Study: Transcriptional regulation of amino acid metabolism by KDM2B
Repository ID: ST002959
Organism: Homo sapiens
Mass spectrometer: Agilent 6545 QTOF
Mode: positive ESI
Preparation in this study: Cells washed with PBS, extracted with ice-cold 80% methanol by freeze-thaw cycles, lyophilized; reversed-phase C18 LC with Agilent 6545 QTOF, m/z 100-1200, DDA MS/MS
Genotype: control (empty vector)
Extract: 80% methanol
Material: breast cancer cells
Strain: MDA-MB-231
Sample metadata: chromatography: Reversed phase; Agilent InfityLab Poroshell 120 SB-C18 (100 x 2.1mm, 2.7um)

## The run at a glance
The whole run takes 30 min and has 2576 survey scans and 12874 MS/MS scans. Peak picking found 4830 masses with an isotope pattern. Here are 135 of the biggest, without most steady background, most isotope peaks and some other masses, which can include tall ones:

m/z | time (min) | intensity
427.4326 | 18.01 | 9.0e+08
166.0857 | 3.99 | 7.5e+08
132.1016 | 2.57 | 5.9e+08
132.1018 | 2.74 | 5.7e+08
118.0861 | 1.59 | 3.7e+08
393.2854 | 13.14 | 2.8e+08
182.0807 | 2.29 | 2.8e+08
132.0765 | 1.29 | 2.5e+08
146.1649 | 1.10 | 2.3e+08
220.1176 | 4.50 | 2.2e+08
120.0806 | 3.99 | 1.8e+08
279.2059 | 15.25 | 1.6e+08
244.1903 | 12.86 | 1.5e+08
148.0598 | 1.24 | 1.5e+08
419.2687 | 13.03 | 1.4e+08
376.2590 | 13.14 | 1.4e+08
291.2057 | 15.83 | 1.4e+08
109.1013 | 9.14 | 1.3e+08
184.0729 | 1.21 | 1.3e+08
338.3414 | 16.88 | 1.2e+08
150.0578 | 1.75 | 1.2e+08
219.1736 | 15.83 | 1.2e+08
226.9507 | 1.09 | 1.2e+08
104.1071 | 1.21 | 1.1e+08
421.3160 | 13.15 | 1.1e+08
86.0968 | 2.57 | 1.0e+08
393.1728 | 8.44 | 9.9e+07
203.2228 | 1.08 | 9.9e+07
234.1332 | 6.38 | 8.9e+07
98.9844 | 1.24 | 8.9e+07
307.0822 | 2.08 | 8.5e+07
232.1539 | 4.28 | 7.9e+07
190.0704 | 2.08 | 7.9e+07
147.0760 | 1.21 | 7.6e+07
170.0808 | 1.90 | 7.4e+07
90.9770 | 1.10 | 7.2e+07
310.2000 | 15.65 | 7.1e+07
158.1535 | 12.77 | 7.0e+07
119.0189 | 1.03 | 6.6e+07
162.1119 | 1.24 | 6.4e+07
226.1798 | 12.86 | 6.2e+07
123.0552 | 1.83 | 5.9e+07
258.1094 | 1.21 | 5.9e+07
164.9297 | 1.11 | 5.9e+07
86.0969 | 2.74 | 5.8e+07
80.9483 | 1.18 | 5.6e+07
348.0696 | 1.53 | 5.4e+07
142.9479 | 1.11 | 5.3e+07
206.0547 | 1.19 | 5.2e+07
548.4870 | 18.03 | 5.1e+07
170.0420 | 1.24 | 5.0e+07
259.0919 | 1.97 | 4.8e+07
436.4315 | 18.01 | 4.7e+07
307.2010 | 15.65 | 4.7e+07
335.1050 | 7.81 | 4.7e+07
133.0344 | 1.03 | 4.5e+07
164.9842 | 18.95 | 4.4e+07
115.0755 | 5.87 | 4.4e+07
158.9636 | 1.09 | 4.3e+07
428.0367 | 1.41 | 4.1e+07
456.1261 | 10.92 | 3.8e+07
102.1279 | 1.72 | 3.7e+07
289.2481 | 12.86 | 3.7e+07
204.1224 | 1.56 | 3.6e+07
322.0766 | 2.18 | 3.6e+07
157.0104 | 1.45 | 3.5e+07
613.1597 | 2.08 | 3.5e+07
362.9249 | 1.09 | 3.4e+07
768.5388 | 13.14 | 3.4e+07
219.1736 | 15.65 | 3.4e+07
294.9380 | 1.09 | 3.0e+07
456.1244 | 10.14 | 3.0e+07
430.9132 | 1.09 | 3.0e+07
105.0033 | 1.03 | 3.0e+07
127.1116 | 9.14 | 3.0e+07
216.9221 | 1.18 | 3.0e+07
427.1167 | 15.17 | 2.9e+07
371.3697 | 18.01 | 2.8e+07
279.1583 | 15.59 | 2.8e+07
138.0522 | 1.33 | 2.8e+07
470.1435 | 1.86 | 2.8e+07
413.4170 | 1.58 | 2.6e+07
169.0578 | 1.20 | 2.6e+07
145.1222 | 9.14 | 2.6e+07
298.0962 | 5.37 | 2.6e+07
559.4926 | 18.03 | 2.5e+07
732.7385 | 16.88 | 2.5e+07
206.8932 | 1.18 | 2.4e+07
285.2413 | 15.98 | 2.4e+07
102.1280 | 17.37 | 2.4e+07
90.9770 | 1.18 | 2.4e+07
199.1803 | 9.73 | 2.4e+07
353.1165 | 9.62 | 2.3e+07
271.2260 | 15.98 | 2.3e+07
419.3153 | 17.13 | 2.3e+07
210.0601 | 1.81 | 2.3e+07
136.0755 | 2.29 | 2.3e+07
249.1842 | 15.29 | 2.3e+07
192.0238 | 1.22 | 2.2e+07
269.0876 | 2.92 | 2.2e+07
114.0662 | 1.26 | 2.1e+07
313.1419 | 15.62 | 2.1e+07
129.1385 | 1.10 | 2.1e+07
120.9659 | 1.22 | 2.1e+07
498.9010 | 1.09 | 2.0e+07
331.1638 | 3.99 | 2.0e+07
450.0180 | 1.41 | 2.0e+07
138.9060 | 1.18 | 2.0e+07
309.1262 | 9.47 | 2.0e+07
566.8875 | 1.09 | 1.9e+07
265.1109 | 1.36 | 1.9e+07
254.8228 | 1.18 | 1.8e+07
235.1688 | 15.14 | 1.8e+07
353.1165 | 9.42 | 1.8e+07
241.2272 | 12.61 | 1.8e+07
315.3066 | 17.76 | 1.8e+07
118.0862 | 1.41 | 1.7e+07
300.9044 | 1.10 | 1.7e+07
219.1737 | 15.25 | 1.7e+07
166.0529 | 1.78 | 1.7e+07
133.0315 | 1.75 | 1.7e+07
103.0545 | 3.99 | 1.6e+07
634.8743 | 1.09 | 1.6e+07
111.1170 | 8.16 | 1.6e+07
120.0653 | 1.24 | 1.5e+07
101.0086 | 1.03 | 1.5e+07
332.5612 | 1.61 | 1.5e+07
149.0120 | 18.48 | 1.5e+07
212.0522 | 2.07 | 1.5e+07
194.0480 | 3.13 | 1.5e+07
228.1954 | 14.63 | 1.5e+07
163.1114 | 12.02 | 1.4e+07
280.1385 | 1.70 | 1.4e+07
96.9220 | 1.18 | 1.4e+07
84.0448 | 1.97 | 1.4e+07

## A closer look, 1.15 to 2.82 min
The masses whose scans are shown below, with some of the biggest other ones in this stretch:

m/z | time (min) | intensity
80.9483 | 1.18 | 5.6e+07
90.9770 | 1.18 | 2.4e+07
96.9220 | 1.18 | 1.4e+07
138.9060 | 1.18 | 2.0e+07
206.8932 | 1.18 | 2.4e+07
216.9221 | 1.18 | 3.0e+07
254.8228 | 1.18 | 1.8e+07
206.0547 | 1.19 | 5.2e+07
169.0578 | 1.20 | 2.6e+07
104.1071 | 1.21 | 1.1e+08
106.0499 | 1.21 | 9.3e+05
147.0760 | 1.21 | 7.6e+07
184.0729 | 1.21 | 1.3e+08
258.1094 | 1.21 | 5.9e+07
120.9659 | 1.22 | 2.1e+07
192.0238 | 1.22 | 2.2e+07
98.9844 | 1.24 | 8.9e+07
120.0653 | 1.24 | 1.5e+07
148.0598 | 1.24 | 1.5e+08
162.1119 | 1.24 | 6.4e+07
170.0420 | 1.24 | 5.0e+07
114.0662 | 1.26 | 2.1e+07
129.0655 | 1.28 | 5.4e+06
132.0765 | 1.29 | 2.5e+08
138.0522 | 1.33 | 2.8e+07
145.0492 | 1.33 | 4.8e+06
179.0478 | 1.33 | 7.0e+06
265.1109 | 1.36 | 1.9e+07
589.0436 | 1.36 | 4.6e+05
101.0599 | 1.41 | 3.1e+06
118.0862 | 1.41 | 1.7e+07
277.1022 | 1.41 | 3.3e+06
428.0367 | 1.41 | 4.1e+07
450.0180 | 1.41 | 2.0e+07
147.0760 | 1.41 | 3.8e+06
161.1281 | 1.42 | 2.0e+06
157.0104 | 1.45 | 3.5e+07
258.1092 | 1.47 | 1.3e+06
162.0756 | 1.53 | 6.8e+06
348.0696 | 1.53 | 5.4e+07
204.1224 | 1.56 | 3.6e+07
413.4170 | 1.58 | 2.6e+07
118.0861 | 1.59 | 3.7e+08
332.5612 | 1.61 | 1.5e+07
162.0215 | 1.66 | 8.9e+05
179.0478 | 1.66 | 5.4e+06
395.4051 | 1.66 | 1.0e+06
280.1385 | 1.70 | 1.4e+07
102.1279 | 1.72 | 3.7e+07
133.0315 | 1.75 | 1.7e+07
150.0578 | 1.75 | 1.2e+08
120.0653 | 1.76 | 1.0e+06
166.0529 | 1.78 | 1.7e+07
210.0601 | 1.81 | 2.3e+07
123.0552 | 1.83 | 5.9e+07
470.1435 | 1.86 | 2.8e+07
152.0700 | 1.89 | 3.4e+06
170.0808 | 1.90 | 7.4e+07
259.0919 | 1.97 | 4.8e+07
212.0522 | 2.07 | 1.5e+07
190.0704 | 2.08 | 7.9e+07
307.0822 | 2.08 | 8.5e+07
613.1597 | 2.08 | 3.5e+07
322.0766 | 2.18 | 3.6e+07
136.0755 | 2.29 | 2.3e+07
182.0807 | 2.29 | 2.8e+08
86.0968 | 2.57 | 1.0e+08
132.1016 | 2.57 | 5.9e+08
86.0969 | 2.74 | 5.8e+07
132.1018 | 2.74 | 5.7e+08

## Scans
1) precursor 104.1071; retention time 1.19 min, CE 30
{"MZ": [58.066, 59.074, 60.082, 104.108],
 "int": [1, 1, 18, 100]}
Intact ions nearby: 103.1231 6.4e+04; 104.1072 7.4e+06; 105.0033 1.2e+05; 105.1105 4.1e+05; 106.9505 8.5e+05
Composition C5H14NO+; not identified further. Likely class: Organonitrogen compounds. Possibly formed in the source.
Annotated peaks:
- 58.066 C3H8N+ (C2H6O lost)
- 60.082 C3H10N+ (C2H4O lost)
- 104.108 C5H14NO+ (precursor)

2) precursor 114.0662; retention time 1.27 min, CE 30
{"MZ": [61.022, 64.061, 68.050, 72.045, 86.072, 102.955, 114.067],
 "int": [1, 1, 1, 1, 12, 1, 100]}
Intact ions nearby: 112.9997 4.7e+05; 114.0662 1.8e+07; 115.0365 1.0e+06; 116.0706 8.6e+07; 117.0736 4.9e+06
Composition C4H8N3O+; not identified further. Likely class: Carboxylic acids and derivatives. Possibly formed in the source.
Annotated peaks:
- 72.045 C3H6NO+ (CH2N2 lost)
- 86.072 C3H8N3+ (CO lost)
- 114.067 C4H8N3O+ (precursor)

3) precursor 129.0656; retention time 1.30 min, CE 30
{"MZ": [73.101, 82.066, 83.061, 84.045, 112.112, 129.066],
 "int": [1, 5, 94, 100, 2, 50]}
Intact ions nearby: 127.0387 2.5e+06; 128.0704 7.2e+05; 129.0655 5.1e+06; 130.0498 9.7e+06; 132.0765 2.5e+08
Composition C5H9N2O2+; not identified further. Likely class: Carboxylic acids and derivatives.
Annotated peaks:
- 83.061 C4H7N2+ (CH2O2 lost)
- 84.045 C4H6NO+ (CH3NO lost)
- 129.066 C5H9N2O2+ (precursor)

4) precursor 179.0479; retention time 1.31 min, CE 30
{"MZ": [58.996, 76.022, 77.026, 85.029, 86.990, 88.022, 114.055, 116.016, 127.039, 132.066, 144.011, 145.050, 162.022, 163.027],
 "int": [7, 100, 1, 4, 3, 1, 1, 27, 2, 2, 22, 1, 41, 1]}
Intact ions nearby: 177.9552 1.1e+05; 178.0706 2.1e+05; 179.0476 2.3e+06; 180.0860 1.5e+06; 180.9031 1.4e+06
[M+H]+ of C5H10N2O3S: Cys-gly, NC(CS)C(=O)NCC(=O)O, or an isomer much like it. Likely class: Carboxylic acids and derivatives.
Annotated peaks:
- 58.996 C2H3S+
- 76.022 C2H6NS+
- 116.016 C4H6NOS+ (CH5NO2 lost)
- 144.011 C5H6NO2S+ (H2O + NH3 lost)
- 162.022 C5H8NO3S+ (NH3 lost)

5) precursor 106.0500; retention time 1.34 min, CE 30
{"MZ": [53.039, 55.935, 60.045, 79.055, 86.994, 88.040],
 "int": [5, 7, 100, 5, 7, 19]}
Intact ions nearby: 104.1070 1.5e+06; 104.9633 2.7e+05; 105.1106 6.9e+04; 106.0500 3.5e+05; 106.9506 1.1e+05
SERINE, NC(CO)C(=O)O; C3H7NO3, [M+H]+. No standard was run. Likely class: Carboxylic acids and derivatives.
Chance of each structure for C3H7NO3 [M+H]+:
- 91% SERINE, NC(CO)C(=O)O
- 9% not listed
Annotated peaks:
- 60.045 C2H6NO+ (CH2O2 lost)
- 88.040 C3H6NO2+ (H2O lost)

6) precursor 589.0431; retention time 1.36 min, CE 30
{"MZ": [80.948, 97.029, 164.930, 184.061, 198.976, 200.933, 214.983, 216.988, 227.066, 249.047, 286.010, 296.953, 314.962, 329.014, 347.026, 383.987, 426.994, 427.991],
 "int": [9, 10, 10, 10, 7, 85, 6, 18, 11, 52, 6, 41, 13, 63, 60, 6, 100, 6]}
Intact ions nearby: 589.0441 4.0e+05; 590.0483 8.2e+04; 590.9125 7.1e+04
[M+Na]+, C15H24N2O17P2, O=c1nc(O)ccn1C1OC(COP(=O)(O)OP(=O)(O)OC2OC(CO)C(O)C(O)C2O)C(O)C1O, Uridine diphosphate glucose [level 2] A positional isomer or stereoisomer could give the same spectrum. Belongs to Nucleosides, nucleotides, and analogues / Pyrimidine nucleotides.
Annotated peaks:
- 97.029 C5H5O2+
- 184.061 C8H10NO4+
- 198.976 C2H4N2O7P+
- 216.988 C5H7NaO6P+
- 227.066 C9H11N2O5+
- 329.014 C12H9O11+
- 383.987 C8H13NNaO11P2+
- 426.994 C11H13N2O12P2+

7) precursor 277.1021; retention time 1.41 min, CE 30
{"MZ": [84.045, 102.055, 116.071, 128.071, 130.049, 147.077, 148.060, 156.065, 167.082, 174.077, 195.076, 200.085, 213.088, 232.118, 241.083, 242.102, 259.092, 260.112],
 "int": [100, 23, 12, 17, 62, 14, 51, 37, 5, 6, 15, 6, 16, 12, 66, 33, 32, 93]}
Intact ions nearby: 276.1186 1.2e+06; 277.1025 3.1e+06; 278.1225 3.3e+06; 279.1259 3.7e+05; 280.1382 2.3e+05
C10H17N2O7+; most likely C10H16N2O7 as [M+H]+. No structure assigned.
Chance of each structure for C10H16N2O7 [M+H]+:
- 11% Glu-glu, NC(CCC(=O)O)C(=O)NC(CCC(=O)O)C(=O)O
- 3% .gamma.-Glutamyl-L-glutamic Acid, NC(CCC(=O)NC(CCC(=O)O)C(=O)O)C(=O)O
- 86% not listed
Annotated peaks:
- 84.045 C4H6NO+
- 102.055 C4H8NO2+
- 116.071 C5H10NO2+
- 128.071 C6H10NO2+
- 130.049 C5H8NO3+
- 147.077 C5H11N2O3+
- 167.082 C8H11N2O2+
- 174.077 C7H12NO4+
- 213.088 C9H13N2O4+ (CH2O2 + H2O lost)
- 241.083 C10H13N2O5+ (2 H2O lost)

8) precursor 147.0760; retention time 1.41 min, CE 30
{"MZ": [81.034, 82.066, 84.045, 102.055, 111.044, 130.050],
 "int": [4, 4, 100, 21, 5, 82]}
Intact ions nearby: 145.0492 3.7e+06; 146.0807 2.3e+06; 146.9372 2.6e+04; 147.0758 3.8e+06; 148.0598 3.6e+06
Glutamine, NC(=O)CCC(N)C(=O)O; C5H10N2O3, [M+H]+. No standard was run. Likely class: Carboxylic acids and derivatives.
Chance of each structure for C5H10N2O3 [M+H]+:
- 91% Glutamine, NC(=O)CCC(N)C(=O)O
- 9% not listed
Annotated peaks:
- 84.045 C4H6NO+ (CH5NO2 lost)
- 102.055 C4H8NO2+ (CH3NO lost)
- 130.050 C5H8NO3+ (NH3 lost)

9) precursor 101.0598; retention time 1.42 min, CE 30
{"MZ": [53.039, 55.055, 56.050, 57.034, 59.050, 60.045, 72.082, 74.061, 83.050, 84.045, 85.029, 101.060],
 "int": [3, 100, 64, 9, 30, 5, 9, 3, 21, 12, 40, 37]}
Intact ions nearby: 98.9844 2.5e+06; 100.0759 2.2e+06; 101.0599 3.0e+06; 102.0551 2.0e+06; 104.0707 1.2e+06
C5H9O2+; most likely C5H8O2 as [M+H]+. No structure assigned.
Chance of each structure for C5H8O2 [M+H]+:
- 48% 5-valerolactone, O=C1CCCCO1
- 5% 4-pentenoic acid, C=CCCC(=O)O
- 5% Gamma-Valerolactone, CC1CCC(=O)O1
- 3% Glutaraldehyde, O=CCCCC=O
- 39% not listed
Annotated peaks:
- 55.055 C4H7+ (CH2O2 lost)
- 57.034 C3H5O+ (C2H4O lost)
- 59.050 C3H7O+ (C2H2O lost)
- 83.050 C5H7O+ (H2O lost)
- 85.029 C4H5O2+ (CH4 lost)
- 101.060 C5H9O2+ (precursor)

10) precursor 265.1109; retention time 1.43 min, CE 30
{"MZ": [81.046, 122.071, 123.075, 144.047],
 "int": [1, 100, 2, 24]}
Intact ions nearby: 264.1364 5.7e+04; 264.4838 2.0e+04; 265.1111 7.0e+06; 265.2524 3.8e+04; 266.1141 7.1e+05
Composition C12H17N4OS+; not identified further. Likely class: Diazines.
Annotated peaks:
- 122.071 C6H8N3+
- 144.047 C6H10NOS+

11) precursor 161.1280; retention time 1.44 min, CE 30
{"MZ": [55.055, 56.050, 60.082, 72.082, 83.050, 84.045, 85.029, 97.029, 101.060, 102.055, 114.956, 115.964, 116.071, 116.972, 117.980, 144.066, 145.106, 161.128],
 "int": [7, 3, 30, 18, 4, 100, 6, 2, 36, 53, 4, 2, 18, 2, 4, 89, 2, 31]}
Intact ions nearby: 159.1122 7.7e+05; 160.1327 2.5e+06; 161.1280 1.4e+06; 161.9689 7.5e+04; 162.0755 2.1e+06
Composition C7H17N2O2+; not identified further.
Annotated peaks:
- 55.055 C4H7+
- 60.082 C3H10N+
- 72.082 C4H10N+ (C3H7NO2 lost)
- 84.045 C4H6NO+
- 85.029 C4H5O2+
- 101.060 C5H9O2+ (C2H8N2 lost)
- 102.055 C4H8NO2+ (C3H9N lost)
- 116.071 C5H10NO2+ (C2H7N lost)
- 161.128 C7H17N2O2+ (precursor)

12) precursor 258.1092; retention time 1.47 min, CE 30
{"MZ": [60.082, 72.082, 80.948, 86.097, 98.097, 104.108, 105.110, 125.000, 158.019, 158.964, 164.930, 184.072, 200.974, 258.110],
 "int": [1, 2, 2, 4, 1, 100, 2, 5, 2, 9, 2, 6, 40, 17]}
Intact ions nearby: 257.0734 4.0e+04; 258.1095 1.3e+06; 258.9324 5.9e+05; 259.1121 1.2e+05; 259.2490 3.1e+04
Composition C8H21NO6P+; not identified further. Likely class: Glycerophospholipids.
Annotated peaks:
- 104.108 C5H14NO+
- 125.000 C2H6O4P+
- 258.110 C8H21NO6P+ (precursor)

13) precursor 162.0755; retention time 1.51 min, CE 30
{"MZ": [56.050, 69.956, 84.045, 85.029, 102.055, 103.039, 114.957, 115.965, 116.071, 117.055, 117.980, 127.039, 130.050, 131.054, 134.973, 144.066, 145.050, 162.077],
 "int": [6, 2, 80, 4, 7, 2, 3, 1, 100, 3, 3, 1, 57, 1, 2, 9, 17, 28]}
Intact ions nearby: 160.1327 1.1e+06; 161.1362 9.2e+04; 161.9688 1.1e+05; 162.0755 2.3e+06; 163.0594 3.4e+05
C6H11NO4, seen as [M+H]+. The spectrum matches Glutamic acid gamma methyl ester, COC(=O)CCC(N)C(=O)O (MSI level 2).
Annotated peaks:
- 56.050 C3H6N+
- 84.045 C4H6NO+ (C2H6O3 lost)
- 85.029 C4H5O2+ (C2H7NO2 lost)
- 102.055 C4H8NO2+ from *CCC(N)C(=O)O
- 103.039 C4H7O3+ (C2H5NO lost)
- 116.071 C5H10NO2+ (CH2O2 lost)
- 117.055 C5H9O3+ (CH3NO lost)
- 127.039 C6H7O3+ (H2O + NH3 lost)
- 130.050 C5H8NO3+ (CH4O lost)
- 144.066 C6H10NO3+ (H2O lost)
- 145.050 C6H9O4+ (NH3 lost)
- 162.077 C6H12NO4+ (precursor)

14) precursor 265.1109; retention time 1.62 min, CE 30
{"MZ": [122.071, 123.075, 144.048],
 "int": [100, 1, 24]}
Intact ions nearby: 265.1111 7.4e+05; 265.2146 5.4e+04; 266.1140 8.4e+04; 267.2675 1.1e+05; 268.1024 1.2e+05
Composition C12H17N4OS+; not identified further. Likely class: Diazines.
Annotated peaks:
- 122.071 C6H8N3+
- 144.048 C6H10NOS+

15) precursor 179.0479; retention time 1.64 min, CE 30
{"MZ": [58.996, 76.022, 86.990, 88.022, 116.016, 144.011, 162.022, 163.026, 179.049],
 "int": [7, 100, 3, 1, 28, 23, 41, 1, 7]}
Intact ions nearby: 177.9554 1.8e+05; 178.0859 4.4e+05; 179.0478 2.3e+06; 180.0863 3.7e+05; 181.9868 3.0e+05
[M+H]+ of Cys-gly (C5H10N2O3S); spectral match. NC(CS)C(O)=NCC(=O)O Isomers are not excluded.
Annotated peaks:
- 58.996 C2H3S+
- 76.022 C2H6NS+
- 86.990 C3H3OS+ (C2H8N2O2 lost)
- 116.016 C4H6NOS+ (CH5NO2 lost)
- 144.011 C5H6NO2S+ (H2O + NH3 lost)
- 162.022 C5H8NO3S+ (NH3 lost)
- 179.049 C5H11N2O3S+ (precursor)

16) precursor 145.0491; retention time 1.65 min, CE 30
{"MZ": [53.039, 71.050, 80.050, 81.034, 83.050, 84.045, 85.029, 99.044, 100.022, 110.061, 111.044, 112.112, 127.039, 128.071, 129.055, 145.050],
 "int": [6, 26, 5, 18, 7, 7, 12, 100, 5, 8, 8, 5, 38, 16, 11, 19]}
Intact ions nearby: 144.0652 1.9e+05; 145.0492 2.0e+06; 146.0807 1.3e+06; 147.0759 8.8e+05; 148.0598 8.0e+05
Composition C6H9O4+; not identified further. Possibly formed in the source.
Annotated peaks:
- 53.039 C4H5+ (C2H4O4 lost)
- 71.050 C4H7O+ (C2H2O3 lost)
- 81.034 C5H5O+ (CH2O2 + H2O lost)
- 83.050 C5H7O+ (CH2O3 lost)
- 85.029 C4H5O2+ (C2H4O2 lost)
- 99.044 C5H7O2+ (CH2O2 lost)
- 127.039 C6H7O3+ (H2O lost)
- 145.050 C6H9O4+ (precursor)

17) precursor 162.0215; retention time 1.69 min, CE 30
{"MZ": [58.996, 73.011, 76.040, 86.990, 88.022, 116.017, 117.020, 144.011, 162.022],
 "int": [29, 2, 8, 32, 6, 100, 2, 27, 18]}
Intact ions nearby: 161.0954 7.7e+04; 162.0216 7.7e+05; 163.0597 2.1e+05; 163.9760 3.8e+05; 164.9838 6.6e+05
Comes out with scan 15, and together they fit one molecule, C5H10N2O3S, as [M+H]+ there and [M+H-NH3]+ here. So this ion is probably C5H8NO3S+.
Annotated peaks:
- 58.996 C2H3S+
- 76.040 C2H6NO2+ (C3H2OS lost)
- 86.990 C3H3OS+ (C2H5NO2 lost)
- 88.022 C3H6NS+ (C2H2O3 lost)
- 116.017 C4H6NOS+ (CH2O2 lost)
- 144.011 C5H6NO2S+ (H2O lost)
- 162.022 C5H8NO3S+ (precursor)

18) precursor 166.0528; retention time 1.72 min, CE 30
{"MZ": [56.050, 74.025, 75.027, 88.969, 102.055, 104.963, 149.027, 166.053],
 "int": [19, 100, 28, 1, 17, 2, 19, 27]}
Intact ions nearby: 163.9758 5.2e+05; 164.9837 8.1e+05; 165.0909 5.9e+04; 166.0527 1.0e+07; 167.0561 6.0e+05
[M+H]+ of C5H11NO3S, probably Methionine sulfoxide, C[S+]([O-])CCC(N)C(=O)O. Likely class: Carboxylic acids and derivatives.
Chance of each structure for C5H11NO3S [M+H]+:
- 86% Methionine sulfoxide, C[S+]([O-])CCC(N)C(=O)O
- 14% not listed
Annotated peaks:
- 56.050 C3H6N+
- 74.025 C2H4NO2+ (C3H8OS lost)
- 102.055 C4H8NO2+ from *CCC(N)C(=O)O
- 149.027 C5H9O3S+ (NH3 lost)
- 166.053 C5H12NO3S+ (precursor)

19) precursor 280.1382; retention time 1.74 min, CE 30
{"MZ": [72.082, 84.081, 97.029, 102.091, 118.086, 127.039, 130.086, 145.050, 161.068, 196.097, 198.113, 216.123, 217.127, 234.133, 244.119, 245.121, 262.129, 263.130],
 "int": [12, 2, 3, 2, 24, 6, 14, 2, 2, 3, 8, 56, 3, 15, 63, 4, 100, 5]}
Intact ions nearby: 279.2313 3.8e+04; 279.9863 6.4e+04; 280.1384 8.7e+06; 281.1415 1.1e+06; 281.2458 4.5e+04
C11H22NO7+; most likely C11H21NO7 as [M+H]+. No structure assigned. Likely class: Carboxylic acids and derivatives.
Chance of each structure for C11H21NO7 [M+H]+:
- 16% N-(1-Deoxy-1-fructosyl)valine, CC(C)C(NCC1(O)OC(CO)C(O)C1O)C(=O)O
- 8% CC(C)C(NCC(=O)C(O)C(O)C(O)CO)C(=O)O
- 7% N-(1-deoxy-fructopyranos-1-yl)-valine betaine, CC(C)C(NCC1(O)OCC(O)C(O)C1O)C(=O)O
- 69% not listed
Annotated peaks:
- 72.082 C4H10N+
- 118.086 C5H12NO2+
- 127.039 C6H7O3+
- 130.086 C6H12NO2+
- 198.113 C10H16NO3+
- 216.123 C10H18NO4+ (CH2O2 + H2O lost)
- 244.119 C11H18NO5+ (2 H2O lost)
- 262.129 C11H20NO6+ (H2O lost)

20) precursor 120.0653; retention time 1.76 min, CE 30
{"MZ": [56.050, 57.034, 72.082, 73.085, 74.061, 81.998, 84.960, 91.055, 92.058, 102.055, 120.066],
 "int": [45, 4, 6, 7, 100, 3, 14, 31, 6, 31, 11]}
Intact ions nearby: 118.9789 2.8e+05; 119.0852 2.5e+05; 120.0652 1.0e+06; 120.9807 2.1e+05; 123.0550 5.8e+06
C4H10NO3+; most likely C4H9NO3 as [M+H]+. No structure assigned. Likely class: Carboxylic acids and derivatives.
Chance of each structure for C4H9NO3 [M+H]+:
- 16% threonine, CC(O)C(N)C(=O)O
- 84% not listed
Annotated peaks:
- 56.050 C3H6N+ (CH2O2 + H2O lost)
- 74.061 C3H8NO+ (CH2O2 lost)
- 102.055 C4H8NO2+ (H2O lost)
- 120.066 C4H10NO3+ (precursor)

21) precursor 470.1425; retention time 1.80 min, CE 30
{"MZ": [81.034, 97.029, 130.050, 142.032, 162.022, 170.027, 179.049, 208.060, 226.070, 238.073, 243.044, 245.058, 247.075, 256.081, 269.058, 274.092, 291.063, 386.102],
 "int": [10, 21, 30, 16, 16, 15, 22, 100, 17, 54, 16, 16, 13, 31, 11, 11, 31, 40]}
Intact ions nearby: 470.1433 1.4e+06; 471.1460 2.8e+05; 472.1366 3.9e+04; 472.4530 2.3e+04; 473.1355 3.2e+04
C16H28N3O11S+; most likely C16H27N3O11S as [M+H]+. No structure assigned. Likely class: Carboxylic acids and derivatives.
Chance of each structure for C16H27N3O11S [M+H]+:
- 7% O=C(O)CNC(=O)C(CS)NC(=O)CCC(NCC(=O)C(O)C(O)C(O)CO)C(=O)O (in silico)
- 6% O=CC(NC(CCC(=O)NC(CS)C(=O)NCC(=O)O)C(=O)O)C(O)C(O)C(O)CO (in silico)
- 87% not listed
Annotated peaks:
- 81.034 C5H5O+
- 97.029 C5H5O2+
- 130.050 C5H8NO3+
- 142.032 C6H8NOS+
- 170.027 C7H8NO2S+
- 208.060 C10H10NO4+
- 226.070 C14H12NS+
- 238.073 C11H12NO5+
- 243.044 C9H11N2O4S+
- 247.075 C9H15N2O4S+
- 256.081 C15H14NOS+
- 386.102 C15H20N3O7S+

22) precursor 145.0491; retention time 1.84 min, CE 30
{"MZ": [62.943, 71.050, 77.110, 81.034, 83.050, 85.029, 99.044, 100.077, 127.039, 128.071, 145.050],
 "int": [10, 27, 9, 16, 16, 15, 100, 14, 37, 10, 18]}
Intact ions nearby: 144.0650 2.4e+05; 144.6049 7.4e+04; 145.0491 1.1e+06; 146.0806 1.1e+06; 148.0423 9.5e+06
Composition C6H9O4+; not identified further. Possibly formed in the source.
Annotated peaks:
- 71.050 C4H7O+ (C2H2O3 lost)
- 81.034 C5H5O+ (CH2O2 + H2O lost)
- 83.050 C5H7O+ (CH2O3 lost)
- 85.029 C4H5O2+ (C2H4O2 lost)
- 99.044 C5H7O2+ (CH2O2 lost)
- 127.039 C6H7O3+ (H2O lost)
- 145.050 C6H9O4+ (precursor)

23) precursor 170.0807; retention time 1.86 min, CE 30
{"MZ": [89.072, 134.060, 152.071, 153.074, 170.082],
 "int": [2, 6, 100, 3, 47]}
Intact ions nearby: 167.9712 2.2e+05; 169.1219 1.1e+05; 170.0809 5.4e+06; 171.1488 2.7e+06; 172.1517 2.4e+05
Composition C8H12NO3+; not identified further. Likely class: Pyridines and derivatives. Possibly formed in the source.
Annotated peaks:
- 134.060 C8H8NO+ (2 H2O lost)
- 152.071 C8H10NO2+ (H2O lost)
- 170.082 C8H12NO3+ (precursor)

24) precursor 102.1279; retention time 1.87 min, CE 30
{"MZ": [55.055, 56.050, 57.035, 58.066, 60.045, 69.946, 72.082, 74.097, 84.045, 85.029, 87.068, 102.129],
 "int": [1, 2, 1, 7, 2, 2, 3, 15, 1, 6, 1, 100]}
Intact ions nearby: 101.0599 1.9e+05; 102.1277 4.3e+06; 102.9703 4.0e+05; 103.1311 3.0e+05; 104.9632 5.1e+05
C6H16N+; most likely C6H15N as [M+H]+. No structure assigned. Likely class: Organonitrogen compounds.
Chance of each structure for C6H15N [M+H]+:
- 52% Triethylamine, CCN(CC)CC
- 5% hexylamine, CCCCCCN
- 43% not listed
Annotated peaks:
- 58.066 C3H8N+ (C3H8 lost)
- 72.082 C4H10N+ (C2H6 lost)
- 74.097 C4H12N+ (C2H4 lost)
- 102.129 C6H16N+ (precursor)

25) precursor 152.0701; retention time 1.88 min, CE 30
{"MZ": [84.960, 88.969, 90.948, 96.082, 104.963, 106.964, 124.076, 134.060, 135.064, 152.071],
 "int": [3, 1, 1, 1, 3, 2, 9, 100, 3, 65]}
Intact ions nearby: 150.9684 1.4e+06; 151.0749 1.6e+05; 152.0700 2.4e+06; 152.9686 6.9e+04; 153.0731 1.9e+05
Composition C8H10NO2+; not identified further.
Annotated peaks:
- 124.076 C7H10NO+ (CO lost)
- 134.060 C8H8NO+ (H2O lost)
- 152.071 C8H10NO2+ (precursor)

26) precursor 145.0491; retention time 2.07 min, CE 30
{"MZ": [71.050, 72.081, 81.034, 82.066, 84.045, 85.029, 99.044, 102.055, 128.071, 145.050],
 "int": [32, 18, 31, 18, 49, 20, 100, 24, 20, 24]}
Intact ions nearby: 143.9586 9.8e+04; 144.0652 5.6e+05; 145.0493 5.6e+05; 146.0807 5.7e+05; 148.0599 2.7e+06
Composition C6H9O4+; not identified further. Possibly formed in the source.
Annotated peaks:
- 71.050 C4H7O+ (C2H2O3 lost)
- 81.034 C5H5O+ (CH2O2 + H2O lost)
- 85.029 C4H5O2+ (C2H4O2 lost)
- 99.044 C5H7O2+ (CH2O2 lost)
- 145.050 C6H9O4+ (precursor)

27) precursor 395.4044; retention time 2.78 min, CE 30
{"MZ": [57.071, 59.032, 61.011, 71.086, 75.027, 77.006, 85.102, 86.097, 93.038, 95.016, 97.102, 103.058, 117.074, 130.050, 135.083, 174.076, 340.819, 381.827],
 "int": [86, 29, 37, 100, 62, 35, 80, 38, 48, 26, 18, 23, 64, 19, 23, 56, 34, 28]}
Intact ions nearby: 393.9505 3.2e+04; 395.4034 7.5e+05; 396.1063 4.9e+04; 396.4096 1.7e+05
Fragments with one fitting formula: 174.076 C7H12NO4+, 97.102 C7H13+, 86.097 C5H12N+, 85.102 C6H13+. Often a marker: 86.097 (leucine or isoleucine immonium); isomers are possible.

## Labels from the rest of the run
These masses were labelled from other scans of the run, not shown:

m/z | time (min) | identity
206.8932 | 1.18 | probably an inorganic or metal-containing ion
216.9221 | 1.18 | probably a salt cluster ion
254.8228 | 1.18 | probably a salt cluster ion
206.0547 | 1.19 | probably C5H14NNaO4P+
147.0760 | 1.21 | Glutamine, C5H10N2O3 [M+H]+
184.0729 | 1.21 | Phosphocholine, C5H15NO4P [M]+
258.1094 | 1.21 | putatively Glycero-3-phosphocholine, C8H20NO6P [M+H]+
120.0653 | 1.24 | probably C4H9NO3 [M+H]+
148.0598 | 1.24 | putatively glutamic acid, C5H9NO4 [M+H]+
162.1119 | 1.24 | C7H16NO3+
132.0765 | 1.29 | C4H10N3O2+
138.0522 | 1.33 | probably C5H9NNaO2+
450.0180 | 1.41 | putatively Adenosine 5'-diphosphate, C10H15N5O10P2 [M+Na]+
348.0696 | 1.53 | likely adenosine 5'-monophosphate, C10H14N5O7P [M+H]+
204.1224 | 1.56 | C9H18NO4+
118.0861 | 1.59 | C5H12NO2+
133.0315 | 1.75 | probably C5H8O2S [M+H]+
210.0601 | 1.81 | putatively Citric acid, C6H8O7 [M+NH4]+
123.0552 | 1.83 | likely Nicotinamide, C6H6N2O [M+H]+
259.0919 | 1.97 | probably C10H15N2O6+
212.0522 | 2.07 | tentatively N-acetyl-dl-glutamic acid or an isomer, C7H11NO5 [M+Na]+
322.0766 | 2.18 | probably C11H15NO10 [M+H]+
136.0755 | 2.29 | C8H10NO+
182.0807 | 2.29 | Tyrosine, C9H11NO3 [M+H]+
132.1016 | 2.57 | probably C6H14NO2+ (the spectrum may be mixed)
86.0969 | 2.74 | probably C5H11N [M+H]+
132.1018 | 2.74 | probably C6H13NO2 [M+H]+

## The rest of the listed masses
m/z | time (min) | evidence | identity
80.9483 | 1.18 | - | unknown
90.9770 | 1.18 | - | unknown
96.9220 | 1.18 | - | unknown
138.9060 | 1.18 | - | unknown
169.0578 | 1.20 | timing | probably [M+Na]+ of the molecule that gives 147.0760 (Glutamine)
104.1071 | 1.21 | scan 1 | C5H14NO+
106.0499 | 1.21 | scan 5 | SERINE, C3H7NO3 [M+H]+
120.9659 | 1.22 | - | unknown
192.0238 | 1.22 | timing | probably [M+2Na-H]+ of the molecule that gives 148.0598 (putatively glutamic acid)
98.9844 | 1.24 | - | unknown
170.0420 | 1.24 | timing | probably [M+Na]+ of the molecule that gives 148.0598 (putatively glutamic acid)
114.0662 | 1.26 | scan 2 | C4H8N3O+
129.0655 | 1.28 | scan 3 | C5H9N2O2+
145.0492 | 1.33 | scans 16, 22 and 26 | C6H9O4+
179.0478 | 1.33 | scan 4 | Cys-gly or an isomer, C5H10N2O3S [M+H]+
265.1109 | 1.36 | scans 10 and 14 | C12H17N4OS+
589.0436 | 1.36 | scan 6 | putatively Uridine diphosphate glucose or an isomer, C15H24N2O17P2 [M+Na]+
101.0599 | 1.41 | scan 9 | probably C5H8O2 [M+H]+
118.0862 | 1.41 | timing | probably [M+NH4]+ of the molecule that gives 101.0599 (C5H8O2)
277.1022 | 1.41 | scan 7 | probably C10H16N2O7 [M+H]+
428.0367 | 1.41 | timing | probably [M+H]+ of the molecule that gives 450.0180 (putatively Adenosine 5'-diphosphate)
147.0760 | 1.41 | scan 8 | Glutamine, C5H10N2O3 [M+H]+
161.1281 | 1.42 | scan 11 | C7H17N2O2+
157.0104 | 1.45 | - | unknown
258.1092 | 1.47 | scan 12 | C8H21NO6P+
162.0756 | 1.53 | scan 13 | putatively Glutamic acid gamma methyl ester, C6H11NO4 [M+H]+
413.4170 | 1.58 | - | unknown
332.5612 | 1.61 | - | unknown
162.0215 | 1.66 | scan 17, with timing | probably [M+H-NH3]+ of the molecule that gives 179.0478 (putatively Cys-gly)
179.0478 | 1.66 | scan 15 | putatively Cys-gly, C5H10N2O3S [M+H]+
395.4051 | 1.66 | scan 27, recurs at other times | unknown (perhaps background, or a peak's tail)
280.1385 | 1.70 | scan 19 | probably C11H21NO7 [M+H]+
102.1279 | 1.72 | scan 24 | probably C6H15N [M+H]+
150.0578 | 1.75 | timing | probably [M+NH4]+ of the molecule that gives 133.0315 (C5H8O2S)
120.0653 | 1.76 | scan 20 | probably C4H9NO3 [M+H]+
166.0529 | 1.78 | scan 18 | likely Methionine sulfoxide, C5H11NO3S [M+H]+
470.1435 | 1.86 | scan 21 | probably C16H27N3O11S [M+H]+
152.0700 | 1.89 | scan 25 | C8H10NO2+
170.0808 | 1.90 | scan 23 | C8H12NO3+
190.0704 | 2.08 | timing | probably [M+H]+ of the molecule that gives 212.0522 (tentatively N-acetyl-dl-glutamic acid or an isomer)
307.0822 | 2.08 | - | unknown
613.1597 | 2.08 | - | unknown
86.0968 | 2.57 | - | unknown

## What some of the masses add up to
- At 1.21 min, 2 masses probably come from one molecule, Glutamine (C5H10N2O3): 147.0760 [M+H]+ and 169.0578 [M+Na]+.
- At 1.24 min, 3 masses probably come from one molecule, putatively glutamic acid (C5H9NO4): 148.0598 [M+H]+, 170.0420 [M+Na]+ and 192.0238 [M+2Na-H]+.
- At 1.41 min, 2 masses probably come from one molecule, putatively Adenosine 5'-diphosphate (C10H15N5O10P2): 450.0180 [M+Na]+ and 428.0367 [M+H]+.
- At 1.41 min, 2 masses probably come from one molecule, C5H8O2: 101.0599 [M+H]+ and 118.0862 [M+NH4]+.
- At 1.66 min, 2 masses probably come from one molecule, putatively Cys-gly (C5H10N2O3S): 179.0478 [M+H]+ and 162.0215 [M+H-NH3]+.
- At 1.75 min, 2 masses probably come from one molecule, C5H8O2S: 133.0315 [M+H]+ and 150.0578 [M+NH4]+.
- At 2.07 min, 2 masses probably come from one molecule, tentatively N-acetyl-dl-glutamic acid or an isomer (C7H11NO5): 212.0522 [M+Na]+ and 190.0704 [M+H]+.